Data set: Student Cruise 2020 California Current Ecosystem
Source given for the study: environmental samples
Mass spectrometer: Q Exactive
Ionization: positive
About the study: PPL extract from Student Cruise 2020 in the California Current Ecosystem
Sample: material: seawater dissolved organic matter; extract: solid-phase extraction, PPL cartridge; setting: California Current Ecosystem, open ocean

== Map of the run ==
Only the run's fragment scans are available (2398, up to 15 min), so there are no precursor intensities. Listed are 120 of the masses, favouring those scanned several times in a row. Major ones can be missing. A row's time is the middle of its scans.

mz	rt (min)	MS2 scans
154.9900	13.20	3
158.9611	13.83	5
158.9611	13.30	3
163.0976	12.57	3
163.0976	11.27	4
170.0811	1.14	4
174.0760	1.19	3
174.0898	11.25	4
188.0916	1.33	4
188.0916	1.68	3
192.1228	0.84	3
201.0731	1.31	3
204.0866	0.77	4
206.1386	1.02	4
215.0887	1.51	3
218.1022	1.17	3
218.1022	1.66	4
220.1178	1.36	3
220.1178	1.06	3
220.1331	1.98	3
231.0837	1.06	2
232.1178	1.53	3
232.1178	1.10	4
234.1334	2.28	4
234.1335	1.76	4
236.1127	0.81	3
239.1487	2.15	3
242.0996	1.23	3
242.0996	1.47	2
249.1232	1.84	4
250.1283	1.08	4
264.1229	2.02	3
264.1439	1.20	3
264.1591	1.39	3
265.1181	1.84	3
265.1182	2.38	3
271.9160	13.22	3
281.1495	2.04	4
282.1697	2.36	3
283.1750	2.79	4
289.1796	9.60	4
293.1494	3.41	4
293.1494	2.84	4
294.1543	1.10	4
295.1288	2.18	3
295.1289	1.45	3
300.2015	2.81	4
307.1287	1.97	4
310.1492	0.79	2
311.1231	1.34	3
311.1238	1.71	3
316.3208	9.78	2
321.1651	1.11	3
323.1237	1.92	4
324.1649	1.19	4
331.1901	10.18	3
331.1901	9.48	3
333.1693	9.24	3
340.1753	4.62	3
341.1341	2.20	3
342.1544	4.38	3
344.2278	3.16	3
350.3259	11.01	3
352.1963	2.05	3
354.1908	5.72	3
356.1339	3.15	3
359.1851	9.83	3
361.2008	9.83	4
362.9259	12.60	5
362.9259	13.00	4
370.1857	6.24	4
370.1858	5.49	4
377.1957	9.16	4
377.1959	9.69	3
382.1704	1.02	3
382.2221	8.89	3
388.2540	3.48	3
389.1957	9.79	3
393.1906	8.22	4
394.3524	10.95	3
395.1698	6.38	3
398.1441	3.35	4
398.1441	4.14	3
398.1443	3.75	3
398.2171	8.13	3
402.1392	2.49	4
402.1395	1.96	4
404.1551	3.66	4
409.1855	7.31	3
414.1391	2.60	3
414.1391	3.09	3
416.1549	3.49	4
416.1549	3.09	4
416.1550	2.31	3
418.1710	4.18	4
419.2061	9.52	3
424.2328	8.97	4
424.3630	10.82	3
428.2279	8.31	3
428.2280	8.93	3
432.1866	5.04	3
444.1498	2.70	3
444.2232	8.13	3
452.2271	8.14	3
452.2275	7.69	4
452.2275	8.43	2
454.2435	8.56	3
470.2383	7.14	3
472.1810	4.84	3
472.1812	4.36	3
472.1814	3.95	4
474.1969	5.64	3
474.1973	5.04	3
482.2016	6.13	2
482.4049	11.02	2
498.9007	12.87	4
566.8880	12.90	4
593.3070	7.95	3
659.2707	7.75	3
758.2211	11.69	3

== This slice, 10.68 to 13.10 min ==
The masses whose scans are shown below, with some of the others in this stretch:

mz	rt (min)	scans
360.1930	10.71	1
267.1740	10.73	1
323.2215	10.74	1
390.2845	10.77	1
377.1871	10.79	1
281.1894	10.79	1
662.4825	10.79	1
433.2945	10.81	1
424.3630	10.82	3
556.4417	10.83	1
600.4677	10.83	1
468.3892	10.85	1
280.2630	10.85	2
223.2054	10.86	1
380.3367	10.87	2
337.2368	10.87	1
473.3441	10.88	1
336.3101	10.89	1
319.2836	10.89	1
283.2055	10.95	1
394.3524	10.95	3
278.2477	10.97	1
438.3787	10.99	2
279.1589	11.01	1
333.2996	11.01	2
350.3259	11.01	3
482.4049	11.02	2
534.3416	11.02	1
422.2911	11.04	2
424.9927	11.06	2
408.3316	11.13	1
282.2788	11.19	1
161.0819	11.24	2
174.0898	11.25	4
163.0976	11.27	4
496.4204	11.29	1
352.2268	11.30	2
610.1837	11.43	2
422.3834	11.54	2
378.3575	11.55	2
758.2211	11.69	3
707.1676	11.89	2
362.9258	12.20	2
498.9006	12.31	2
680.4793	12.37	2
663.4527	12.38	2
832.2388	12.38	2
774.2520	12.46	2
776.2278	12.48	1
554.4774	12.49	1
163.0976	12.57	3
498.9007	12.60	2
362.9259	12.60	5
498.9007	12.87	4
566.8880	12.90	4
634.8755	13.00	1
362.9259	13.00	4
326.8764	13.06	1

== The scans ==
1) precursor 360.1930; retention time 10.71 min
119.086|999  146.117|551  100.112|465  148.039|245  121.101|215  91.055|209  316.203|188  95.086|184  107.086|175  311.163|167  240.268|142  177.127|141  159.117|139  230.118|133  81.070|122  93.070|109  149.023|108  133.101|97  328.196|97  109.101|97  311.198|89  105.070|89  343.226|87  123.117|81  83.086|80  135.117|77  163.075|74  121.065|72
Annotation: Composition C22H27NNaO2+; not identified further. Another ion of the same compound would help confirm this. Confidence 0.97.
Fragment ions: m/z 81.070 C6H9+; m/z 83.086 C6H11+; m/z 91.055 C7H7+; m/z 93.070 C7H9+; m/z 95.086 C7H11+; m/z 100.112 C6H14N+; m/z 105.070 C8H9+; m/z 107.086 C8H11+; m/z 109.101 C8H13+; m/z 119.086 C9H11+; m/z 121.065 C8H9O+; m/z 121.101 C9H13+; m/z 123.117 C9H15+; m/z 133.101 C10H13+; m/z 135.117 C10H15+; m/z 146.117 C7H16NO2+; m/z 148.039 C8H6NO2+; m/z 159.117 C12H15+; m/z 163.075 C10H11O2+; m/z 177.127 C12H17O+; m/z 230.118 C14H16NO2+; m/z 316.203 C21H27NNa+ loss of CO2

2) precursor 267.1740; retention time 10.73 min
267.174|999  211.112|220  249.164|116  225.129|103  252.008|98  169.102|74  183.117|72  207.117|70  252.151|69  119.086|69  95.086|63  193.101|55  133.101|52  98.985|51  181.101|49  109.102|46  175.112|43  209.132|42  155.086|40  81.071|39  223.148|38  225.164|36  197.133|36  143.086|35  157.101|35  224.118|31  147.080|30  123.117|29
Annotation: Composition C19H23O+; not identified further. Confidence 1.00.
Fragment ions: m/z 81.071 C6H9+; m/z 95.086 C7H11+; m/z 109.102 C8H13+; m/z 119.086 C9H11+; m/z 123.117 C9H15+; m/z 133.101 C10H13+; m/z 143.086 C11H11+; m/z 147.080 C10H11O+; m/z 155.086 C12H11+; m/z 157.101 C12H13+; m/z 169.102 C13H13+ loss of C6H10O; m/z 175.112 C12H15O+ loss of C7H8; m/z 181.101 C14H13+ loss of C5H10O; m/z 183.117 C14H15+ loss of C5H8O; m/z 193.101 C15H13+ loss of C4H10O; m/z 197.133 C15H17+ loss of C4H6O; m/z 207.117 C16H15+ loss of C3H8O; m/z 209.132 C16H17+ loss of C3H6O; m/z 211.112 C15H15O+ loss of C4H8; m/z 223.148 C17H19+ loss of C2H4O; m/z 225.129 C16H17O+ loss of C3H6; m/z 225.164 C17H21+ loss of C2H2O; m/z 249.164 C19H21+ loss of H2O; m/z 267.174 C19H23O+ precursor

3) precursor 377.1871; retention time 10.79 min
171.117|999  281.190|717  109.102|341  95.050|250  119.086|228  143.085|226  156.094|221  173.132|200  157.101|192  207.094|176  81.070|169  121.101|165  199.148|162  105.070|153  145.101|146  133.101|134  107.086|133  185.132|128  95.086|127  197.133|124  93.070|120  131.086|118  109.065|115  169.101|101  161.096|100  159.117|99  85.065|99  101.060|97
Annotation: By mass alone: 173.132 C13H17+, 171.117 C13H15+, 169.101 C13H13+, 159.117 C12H15+, 157.101 C12H13+, 145.101 C11H13+, 143.085 C11H11+, 133.101 C10H13+, 131.086 C10H11+, 121.101 C9H13+, 119.086 C9H11+, 109.102 C8H13+, 109.065 C7H9O+, 107.086 C8H11+, 105.070 C8H9+, 101.060 C5H9O2+, 95.086 C7H11+, 95.050 C6H7O+, 93.070 C7H9+, 85.065 C5H9O+, 81.070 C6H9+. Candidate ion formulas, none certain: C21H30O4P+, score 0.30; C23H25N2O3+, score 0.08. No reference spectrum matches.

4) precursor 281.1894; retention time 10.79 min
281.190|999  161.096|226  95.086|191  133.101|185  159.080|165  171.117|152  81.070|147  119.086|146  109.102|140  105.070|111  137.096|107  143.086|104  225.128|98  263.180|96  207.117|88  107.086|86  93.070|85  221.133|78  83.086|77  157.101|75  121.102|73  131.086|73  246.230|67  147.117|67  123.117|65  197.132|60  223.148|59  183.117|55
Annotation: Composition C20H25O+; not identified further. Confidence 1.00.
Fragment ions: m/z 81.070 C6H9+; m/z 83.086 C6H11+; m/z 93.070 C7H9+; m/z 95.086 C7H11+; m/z 105.070 C8H9+; m/z 107.086 C8H11+; m/z 109.102 C8H13+; m/z 119.086 C9H11+; m/z 121.102 C9H13+; m/z 123.117 C9H15+; m/z 131.086 C10H11+; m/z 133.101 C10H13+; m/z 137.096 C9H13O+; m/z 143.086 C11H11+; m/z 147.117 C11H15+; m/z 157.101 C12H13+; m/z 159.080 C11H11O+; m/z 161.096 C11H13O+; m/z 171.117 C13H15+; m/z 183.117 C14H15+ loss of C6H10O; m/z 197.132 C15H17+ loss of C5H8O; m/z 207.117 C16H15+ loss of C4H10O; m/z 221.133 C17H17+ loss of C3H8O; m/z 223.148 C17H19+ loss of C3H6O; m/z 225.128 C16H17O+ loss of C4H8; m/z 263.180 C20H23+ loss of H2O; m/z 281.190 C20H25O+ precursor

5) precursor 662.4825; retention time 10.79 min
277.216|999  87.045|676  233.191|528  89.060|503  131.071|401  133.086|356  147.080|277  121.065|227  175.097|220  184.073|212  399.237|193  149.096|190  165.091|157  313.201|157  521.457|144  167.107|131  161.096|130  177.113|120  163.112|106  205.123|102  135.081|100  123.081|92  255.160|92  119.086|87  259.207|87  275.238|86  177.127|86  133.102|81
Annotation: Composition C35H68NO10+; not identified further. Confidence 0.97.
Fragment ions: m/z 87.045 C4H7O2+; m/z 119.086 C9H11+; m/z 121.065 C8H9O+; m/z 123.081 C8H11O+; m/z 131.071 C6H11O3+; m/z 133.102 C10H13+; m/z 135.081 C9H11O+; m/z 147.080 C10H11O+; m/z 149.096 C10H13O+; m/z 161.096 C11H13O+; m/z 163.112 C11H15O+; m/z 165.091 C10H13O2+; m/z 167.107 C10H15O2+; m/z 175.097 C8H15O4+; m/z 177.127 C12H17O+; m/z 205.123 C13H17O2+; m/z 233.191 C16H25O+; m/z 255.160 C14H23O4+; m/z 275.238 C19H31O+; m/z 277.216 C18H29O2+; m/z 313.201 C17H29O5+; m/z 521.457 C33H61O4+

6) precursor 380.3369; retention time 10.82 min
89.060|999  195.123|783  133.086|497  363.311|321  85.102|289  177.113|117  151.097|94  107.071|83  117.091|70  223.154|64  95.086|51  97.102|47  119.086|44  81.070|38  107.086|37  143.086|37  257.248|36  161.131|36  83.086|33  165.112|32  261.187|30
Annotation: Likely 3,6,9,12-Tetraoxatetracosan-1-ol, CCCCCCCCCCCCOCCOCCOCCOCCO or a close isomer (C20H42O5, [M+NH4]+). Confidence 0.81. Likely class: Organooxygen compounds.
Fragment ions: m/z 85.102 C6H13+; m/z 95.086 C7H11+; m/z 97.102 C7H13+; m/z 107.071 C4H11O3+; m/z 117.091 C6H13O2+; m/z 119.086 C9H11+; m/z 151.097 C6H15O4+; m/z 195.123 C8H19O5+; m/z 223.154 C10H23O5+; m/z 363.311 C20H43O5+ loss of NH3

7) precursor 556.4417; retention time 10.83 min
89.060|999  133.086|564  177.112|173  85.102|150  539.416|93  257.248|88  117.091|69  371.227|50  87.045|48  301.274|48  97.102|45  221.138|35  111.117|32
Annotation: Tentatively Octaethylene glycol monododecyl ether, CCCCCCCCCCCCOCCOCCOCCOCCOCCOCCOCCOCCO or a related isomer (C28H58O9, [M+NH4]+). Confidence 0.58. Likely class: Organooxygen compounds.
Fragment ions: m/z 85.102 C6H13+; m/z 87.045 C4H7O2+; m/z 89.060 C4H9O2+; m/z 97.102 C7H13+; m/z 117.091 C6H13O2+; m/z 133.086 C6H13O3+; m/z 177.112 C8H17O4+; m/z 257.248 C16H33O2+; m/z 301.274 C18H37O3+; m/z 539.416 C28H59O9+ loss of NH3

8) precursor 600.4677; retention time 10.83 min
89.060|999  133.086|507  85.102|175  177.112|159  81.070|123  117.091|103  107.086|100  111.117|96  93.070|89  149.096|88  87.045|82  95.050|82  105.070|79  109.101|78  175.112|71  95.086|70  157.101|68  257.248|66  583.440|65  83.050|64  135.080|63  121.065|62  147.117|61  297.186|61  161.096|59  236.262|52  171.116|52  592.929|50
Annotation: Likely Polidocanol, CCCCCCCCCCCCOCCOCCOCCOCCOCCOCCOCCOCCOCCO or a close isomer (C30H62O10, [M+NH4]+). Confidence 0.89.
Possible structures for C30H62O10 [M+NH4]+ (probability): Polidocanol, CCCCCCCCCCCCOCCOCCOCCOCCOCCOCCOCCOCCOCCO: 27%; none of these: 73%
Fragment ions: m/z 81.070 C6H9+; m/z 83.050 C5H7O+; m/z 85.102 C6H13+; m/z 87.045 C4H7O2+; m/z 89.060 C4H9O2+; m/z 93.070 C7H9+; m/z 95.050 C6H7O+; m/z 95.086 C7H11+; m/z 105.070 C8H9+; m/z 107.086 C8H11+; m/z 109.101 C8H13+; m/z 111.117 C8H15+; m/z 117.091 C6H13O2+; m/z 121.065 C8H9O+; m/z 133.086 C6H13O3+; m/z 135.080 C9H11O+; m/z 147.117 C11H15+; m/z 149.096 C10H13O+; m/z 157.101 C12H13+; m/z 161.096 C11H13O+; m/z 171.116 C13H15+; m/z 175.112 C12H15O+; m/z 177.112 C8H17O4+; m/z 257.248 C16H33O2+; m/z 297.186 C20H25O2+

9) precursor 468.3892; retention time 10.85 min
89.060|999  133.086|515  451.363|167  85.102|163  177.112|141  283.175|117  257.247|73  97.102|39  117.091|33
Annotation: Ion C24H54NO7+, likely [M+NH4]+ of C24H50O7; structure open. Confidence 0.82. Likely class: Organooxygen compounds.
Possible structures for C24H50O7 [M+NH4]+ (probability): Hexaethylene glycol monododecyl ether, CCCCCCCCCCCCOCCOCCOCCOCCOCCOCCO: 38%; CCCCCCCCCCC(C)OCCOCCOCCOCCOCCOCCO (in silico): 5%; none of these: 57%
Fragment ions: m/z 85.102 C6H13+; m/z 283.175 C12H27O7+; m/z 451.363 C24H51O7+ loss of NH3

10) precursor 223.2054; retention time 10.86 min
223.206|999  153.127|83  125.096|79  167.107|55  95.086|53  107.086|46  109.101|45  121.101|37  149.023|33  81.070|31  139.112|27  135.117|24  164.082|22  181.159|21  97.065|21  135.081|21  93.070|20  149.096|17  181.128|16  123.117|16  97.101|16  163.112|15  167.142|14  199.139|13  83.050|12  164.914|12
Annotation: Ion C15H27O+, likely [M+H]+ of C15H26O; structure open. Confidence 0.86.
Fragment ions: m/z 81.070 C6H9+; m/z 83.050 C5H7O+; m/z 93.070 C7H9+; m/z 95.086 C7H11+; m/z 97.065 C6H9O+; m/z 97.101 C7H13+; m/z 107.086 C8H11+; m/z 109.101 C8H13+; m/z 121.101 C9H13+; m/z 123.117 C9H15+; m/z 125.096 C8H13O+ loss of C7H14; m/z 135.117 C10H15+ loss of C5H12O; m/z 139.112 C9H15O+ loss of C6H12; m/z 153.127 C10H17O+ loss of C5H10; m/z 181.159 C12H21O+ loss of C3H6; m/z 223.206 C15H27O+ precursor

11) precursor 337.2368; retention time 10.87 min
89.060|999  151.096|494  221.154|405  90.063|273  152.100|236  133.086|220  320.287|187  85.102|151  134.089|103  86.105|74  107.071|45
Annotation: Ion C20H33O4+, likely [M+H]+ of C20H32O4; structure open. Confidence 0.84.
Fragment ions: m/z 85.102 C6H13+; m/z 107.071 C4H11O3+; m/z 151.096 C6H15O4+; m/z 221.154 C14H21O2+

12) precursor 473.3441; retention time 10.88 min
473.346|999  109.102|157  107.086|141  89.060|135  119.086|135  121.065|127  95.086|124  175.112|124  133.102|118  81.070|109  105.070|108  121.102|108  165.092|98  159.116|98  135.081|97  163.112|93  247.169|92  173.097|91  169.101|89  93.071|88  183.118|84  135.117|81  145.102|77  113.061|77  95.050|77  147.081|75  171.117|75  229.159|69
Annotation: Comes out with scan 9, and the two masses fit one molecule, C24H50O7, as [M+NH4]+ there and [M+Na]+ here. So this ion is probably C24H50NaO7+.
Fragment ions: m/z 81.070 C6H9+; m/z 93.071 C7H9+; m/z 95.050 C6H7O+; m/z 95.086 C7H11+; m/z 105.070 C8H9+; m/z 107.086 C8H11+; m/z 109.102 C8H13+; m/z 113.061 C6H9O2+; m/z 119.086 C9H11+; m/z 121.065 C8H9O+; m/z 121.102 C9H13+; m/z 133.102 C10H13+; m/z 135.081 C9H11O+; m/z 135.117 C10H15+; m/z 145.102 C11H13+; m/z 147.081 C10H11O+; m/z 163.112 C11H15O+; m/z 165.092 C10H13O2+; m/z 169.101 C13H13+; m/z 171.117 C13H15+; m/z 173.097 C12H13O+; m/z 175.112 C12H15O+; m/z 183.118 C14H15+; m/z 229.159 C16H21O+; m/z 247.169 C16H23O2+; m/z 473.346 C24H50NaO7+ precursor

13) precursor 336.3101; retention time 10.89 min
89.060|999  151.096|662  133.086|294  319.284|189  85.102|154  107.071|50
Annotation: Likely Triethylene Glycol Monododecyl Ether, CCCCCCCCCCCCOCCOCCOCCO or a close isomer (C18H38O4, [M+NH4]+). Confidence 0.72. Likely class: Organooxygen compounds.
Fragment ions: m/z 85.102 C6H13+; m/z 107.071 C4H11O3+; m/z 151.096 C6H15O4+; m/z 319.284 C18H39O4+ loss of NH3

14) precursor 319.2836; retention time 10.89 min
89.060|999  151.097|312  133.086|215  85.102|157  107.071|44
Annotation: Comes out with scan 13, and the two masses fit one molecule, C18H38O4, as [M+NH4]+ there and [M+H]+ here. Putatively Triethylene Glycol Monododecyl Ether (C18H38O4, [M+H]+): CCCCCCCCCCCCOCCOCCOCCO Chain, branch and double-bond positions are not determined.
Fragment ions: m/z 85.102 C6H13+; m/z 107.071 C4H11O3+; m/z 151.097 C6H15O4+

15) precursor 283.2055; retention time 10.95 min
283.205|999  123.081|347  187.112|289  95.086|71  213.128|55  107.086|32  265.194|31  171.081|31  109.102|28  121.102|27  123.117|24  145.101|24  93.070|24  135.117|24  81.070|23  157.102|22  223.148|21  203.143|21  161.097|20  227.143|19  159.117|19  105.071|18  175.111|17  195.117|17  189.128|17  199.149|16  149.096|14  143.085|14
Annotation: Composition C20H27O+; not identified further. Confidence 1.00.
Fragment ions: m/z 81.070 C6H9+; m/z 93.070 C7H9+; m/z 95.086 C7H11+; m/z 105.071 C8H9+; m/z 107.086 C8H11+; m/z 109.102 C8H13+; m/z 121.102 C9H13+; m/z 123.081 C8H11O+; m/z 123.117 C9H15+; m/z 135.117 C10H15+; m/z 145.101 C11H13+; m/z 149.096 C10H13O+; m/z 157.102 C12H13+; m/z 159.117 C12H15+; m/z 161.097 C11H13O+; m/z 171.081 C12H11O+; m/z 187.112 C13H15O+ loss of C7H12; m/z 189.128 C13H17O+ loss of C7H10; m/z 195.117 C15H15+ loss of C5H12O; m/z 199.149 C15H19+ loss of C5H8O; m/z 203.143 C14H19O+ loss of C6H8; m/z 213.128 C15H17O+ loss of C5H10; m/z 223.148 C17H19+ loss of C3H8O; m/z 283.205 C20H27O+ precursor

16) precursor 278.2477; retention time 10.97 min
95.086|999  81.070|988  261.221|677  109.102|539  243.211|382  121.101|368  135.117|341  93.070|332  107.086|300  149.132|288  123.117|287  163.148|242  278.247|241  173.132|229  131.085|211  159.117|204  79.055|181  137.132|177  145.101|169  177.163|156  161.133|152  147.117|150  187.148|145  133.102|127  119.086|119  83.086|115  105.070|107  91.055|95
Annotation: Composition C18H32NO+; not identified further. Confidence 0.96.
Fragment ions: m/z 79.055 C6H7+; m/z 81.070 C6H9+; m/z 83.086 C6H11+; m/z 91.055 C7H7+; m/z 93.070 C7H9+; m/z 95.086 C7H11+; m/z 105.070 C8H9+; m/z 107.086 C8H11+; m/z 109.102 C8H13+; m/z 119.086 C9H11+; m/z 121.101 C9H13+; m/z 123.117 C9H15+; m/z 131.085 C10H11+; m/z 133.102 C10H13+; m/z 135.117 C10H15+; m/z 137.132 C10H17+; m/z 145.101 C11H13+; m/z 147.117 C11H15+; m/z 149.132 C11H17+; m/z 161.133 C12H17+; m/z 163.148 C12H19+; m/z 243.211 C18H27+ loss of H2O + NH3; m/z 261.221 C18H29O+ loss of NH3; m/z 278.247 C18H32NO+ precursor

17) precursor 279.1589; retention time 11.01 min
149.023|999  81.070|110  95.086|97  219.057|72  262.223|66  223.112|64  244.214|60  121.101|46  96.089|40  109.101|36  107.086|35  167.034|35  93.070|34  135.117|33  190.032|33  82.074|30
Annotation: Ion C16H23O4+, likely [M+H]+ of C16H22O4; structure open. Confidence 1.00. Likely class: Benzene and substituted derivatives.
Possible structures for C16H22O4 [M+H]+ (probability): Dibutyl phthalate, CCCCOC(=O)c1ccccc1C(=O)OCCCC: 29%; Di-tert-butyl phthalate, CC(C)(C)OC(=O)c1ccccc1C(=O)OC(C)(C)C: 11%; Diisobutyl phthalate, CC(C)COC(=O)c1ccccc1C(=O)OCC(C)C: 6%; di-sec-butyl phthalate, CCC(C)OC(=O)c1ccccc1C(=O)OC(C)CC: 6%; none of these: 48%
Fragment ions: m/z 81.070 C6H9+; m/z 95.086 C7H11+; m/z 121.101 C9H13+; m/z 149.023 C8H5O3+

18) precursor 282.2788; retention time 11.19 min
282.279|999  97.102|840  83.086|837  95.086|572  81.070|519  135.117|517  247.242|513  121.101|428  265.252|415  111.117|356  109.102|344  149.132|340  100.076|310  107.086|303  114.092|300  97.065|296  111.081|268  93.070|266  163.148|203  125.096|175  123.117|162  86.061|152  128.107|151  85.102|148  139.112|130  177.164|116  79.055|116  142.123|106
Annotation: C18H35NO, seen as [M+H]+: FA 18:1 amide. Class: fatty acid amide.
Fragment ions: m/z 81.070 C6H9+; m/z 83.086 C6H11+; m/z 85.102 C6H13+; m/z 86.061 C4H8NO+; m/z 93.070 C7H9+; m/z 95.086 C7H11+; m/z 97.065 C6H9O+; m/z 97.102 C7H13+; m/z 100.076 C5H10NO+; m/z 107.086 C8H11+; m/z 109.102 C8H13+; m/z 111.081 C7H11O+; m/z 111.117 C8H15+; m/z 114.092 C6H12NO+; m/z 121.101 C9H13+; m/z 123.117 C9H15+; m/z 125.096 C8H13O+; m/z 128.107 C7H14NO+; m/z 135.117 C10H15+; m/z 139.112 C9H15O+; m/z 142.123 C8H16NO+; m/z 149.132 C11H17+; m/z 247.242 C18H31+ loss of H2O + NH3; m/z 265.252 C18H33O+ loss of NH3; m/z 282.279 C18H36NO+ precursor

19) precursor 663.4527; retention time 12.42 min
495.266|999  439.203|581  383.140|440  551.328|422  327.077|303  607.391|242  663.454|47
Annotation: Composition C42H64O4P+; not identified further. Confidence 0.99. Likely class: Organic phosphoric acids and derivatives.
Fragment ions: m/z 439.203 C26H32O4P+; m/z 495.266 C30H40O4P+; m/z 551.328 C34H48O4P+; m/z 607.391 C38H56O4P+ loss of C4H8; m/z 663.454 C42H64O4P+ precursor

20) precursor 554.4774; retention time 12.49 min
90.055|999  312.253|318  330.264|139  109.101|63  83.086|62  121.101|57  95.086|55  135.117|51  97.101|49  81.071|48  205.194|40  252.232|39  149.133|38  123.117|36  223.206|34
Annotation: Composition C33H64NO5+; not identified further. Confidence 1.00. Likely class: Carboxylic acids and derivatives.
Fragment ions: m/z 81.071 C6H9+; m/z 83.086 C6H11+; m/z 90.055 C3H8NO2+; m/z 95.086 C7H11+; m/z 97.101 C7H13+; m/z 109.101 C8H13+; m/z 121.101 C9H13+; m/z 135.117 C10H15+; m/z 312.253 C18H34NO3+; m/z 330.264 C18H36NO4+

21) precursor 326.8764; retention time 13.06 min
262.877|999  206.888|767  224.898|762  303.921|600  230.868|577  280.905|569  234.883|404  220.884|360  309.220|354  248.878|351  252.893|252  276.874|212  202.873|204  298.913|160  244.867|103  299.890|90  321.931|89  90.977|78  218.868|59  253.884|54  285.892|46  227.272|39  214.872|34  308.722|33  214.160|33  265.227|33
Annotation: Likely inorganic or metal-containing ion. Confidence 0.80.

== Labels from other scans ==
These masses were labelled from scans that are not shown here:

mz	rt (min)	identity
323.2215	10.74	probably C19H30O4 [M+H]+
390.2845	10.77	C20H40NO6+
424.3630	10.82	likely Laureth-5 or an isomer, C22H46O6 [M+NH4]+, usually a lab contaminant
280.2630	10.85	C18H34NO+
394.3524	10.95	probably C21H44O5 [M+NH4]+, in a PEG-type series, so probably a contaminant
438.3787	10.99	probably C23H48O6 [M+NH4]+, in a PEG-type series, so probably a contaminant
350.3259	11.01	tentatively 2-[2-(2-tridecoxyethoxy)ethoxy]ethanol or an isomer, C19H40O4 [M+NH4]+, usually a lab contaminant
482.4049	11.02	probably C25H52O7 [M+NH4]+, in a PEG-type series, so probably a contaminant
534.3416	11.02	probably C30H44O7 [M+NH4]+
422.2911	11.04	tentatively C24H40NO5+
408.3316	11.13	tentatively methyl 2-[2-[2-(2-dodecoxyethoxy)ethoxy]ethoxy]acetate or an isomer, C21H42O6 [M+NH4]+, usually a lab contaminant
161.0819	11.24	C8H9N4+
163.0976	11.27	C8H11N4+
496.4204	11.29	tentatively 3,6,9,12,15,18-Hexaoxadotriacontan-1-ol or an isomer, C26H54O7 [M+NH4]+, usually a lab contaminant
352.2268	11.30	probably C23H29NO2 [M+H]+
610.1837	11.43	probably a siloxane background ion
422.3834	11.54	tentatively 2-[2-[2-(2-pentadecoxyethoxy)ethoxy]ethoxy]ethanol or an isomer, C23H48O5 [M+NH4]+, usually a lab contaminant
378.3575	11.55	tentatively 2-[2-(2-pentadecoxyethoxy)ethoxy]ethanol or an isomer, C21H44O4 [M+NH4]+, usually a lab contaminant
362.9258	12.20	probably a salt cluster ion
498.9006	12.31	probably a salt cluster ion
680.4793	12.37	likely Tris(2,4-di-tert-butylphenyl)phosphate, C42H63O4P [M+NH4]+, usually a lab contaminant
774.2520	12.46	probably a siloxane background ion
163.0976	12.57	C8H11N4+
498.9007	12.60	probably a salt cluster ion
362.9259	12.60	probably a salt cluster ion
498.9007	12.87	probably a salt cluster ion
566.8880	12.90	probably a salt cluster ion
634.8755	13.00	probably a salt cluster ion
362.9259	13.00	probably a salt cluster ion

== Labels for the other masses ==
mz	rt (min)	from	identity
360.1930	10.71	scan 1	probably C22H27NNaO2+
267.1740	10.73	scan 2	C19H23O+
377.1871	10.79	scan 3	unassigned
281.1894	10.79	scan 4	C20H25O+
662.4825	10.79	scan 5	C35H68NO10+
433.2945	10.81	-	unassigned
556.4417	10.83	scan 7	tentatively Octaethylene glycol monododecyl ether or an isomer, C28H58O9 [M+NH4]+, usually a lab contaminant
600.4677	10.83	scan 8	likely Polidocanol or an isomer, C30H62O10 [M+NH4]+, usually a lab contaminant
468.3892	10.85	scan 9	probably C24H50O7 [M+NH4]+, in a PEG-type series, so probably a contaminant
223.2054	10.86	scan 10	probably C15H26O [M+H]+
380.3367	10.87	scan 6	likely 3,6,9,12-Tetraoxatetracosan-1-ol or an isomer, C20H42O5 [M+NH4]+, usually a lab contaminant
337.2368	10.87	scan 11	probably C20H32O4 [M+H]+
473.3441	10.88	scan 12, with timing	probably [M+Na]+ of the molecule that gives 468.3892 (C24H50O7), in a PEG-type series, so probably a contaminant
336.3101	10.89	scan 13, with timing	probably [M+NH4]+ of the molecule that gives 319.2836 (putatively Triethylene Glycol Monododecyl Ether or an isomer), usually a lab contaminant
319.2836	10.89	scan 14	putatively Triethylene Glycol Monododecyl Ether or an isomer, C18H38O4 [M+H]+, usually a lab contaminant
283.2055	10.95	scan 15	C20H27O+
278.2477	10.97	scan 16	C18H32NO+
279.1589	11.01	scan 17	probably C16H22O4 [M+H]+
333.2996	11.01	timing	probably [M+H]+ of the molecule that gives 350.3259 (tentatively 2-[2-(2-tridecoxyethoxy)ethoxy]ethanol or an isomer), usually a lab contaminant
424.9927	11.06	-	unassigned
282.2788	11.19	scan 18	putatively FA 18:1 amide, C18H35NO [M+H]+, usually a lab contaminant
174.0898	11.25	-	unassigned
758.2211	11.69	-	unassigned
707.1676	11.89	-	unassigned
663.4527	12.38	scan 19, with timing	probably [M+H]+ of the molecule that gives 680.4793 (likely Tris(2,4-di-tert-butylphenyl)phosphate), usually a lab contaminant
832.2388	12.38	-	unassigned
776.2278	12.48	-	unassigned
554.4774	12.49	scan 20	C33H64NO5+
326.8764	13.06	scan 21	probably an inorganic or metal-containing ion

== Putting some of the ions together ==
- At 10.85 min, 2 masses probably come from one molecule, C24H50O7, in a PEG-type series, so probably a contaminant: 468.3892 [M+NH4]+ and 473.3441 [M+Na]+.
- At 10.89 min, 2 masses probably come from one molecule, putatively Triethylene Glycol Monododecyl Ether or an isomer (C18H38O4), usually a lab contaminant: 319.2836 [M+H]+ and 336.3101 [M+NH4]+.
- At 11.01 min, 2 masses probably come from one molecule, tentatively 2-[2-(2-tridecoxyethoxy)ethoxy]ethanol or an isomer (C19H40O4), usually a lab contaminant: 350.3259 [M+NH4]+ and 333.2996 [M+H]+.
- At 12.37 min, 2 masses probably come from one molecule, likely Tris(2,4-di-tert-butylphenyl)phosphate (C42H63O4P), usually a lab contaminant: 680.4793 [M+NH4]+ and 663.4527 [M+H]+.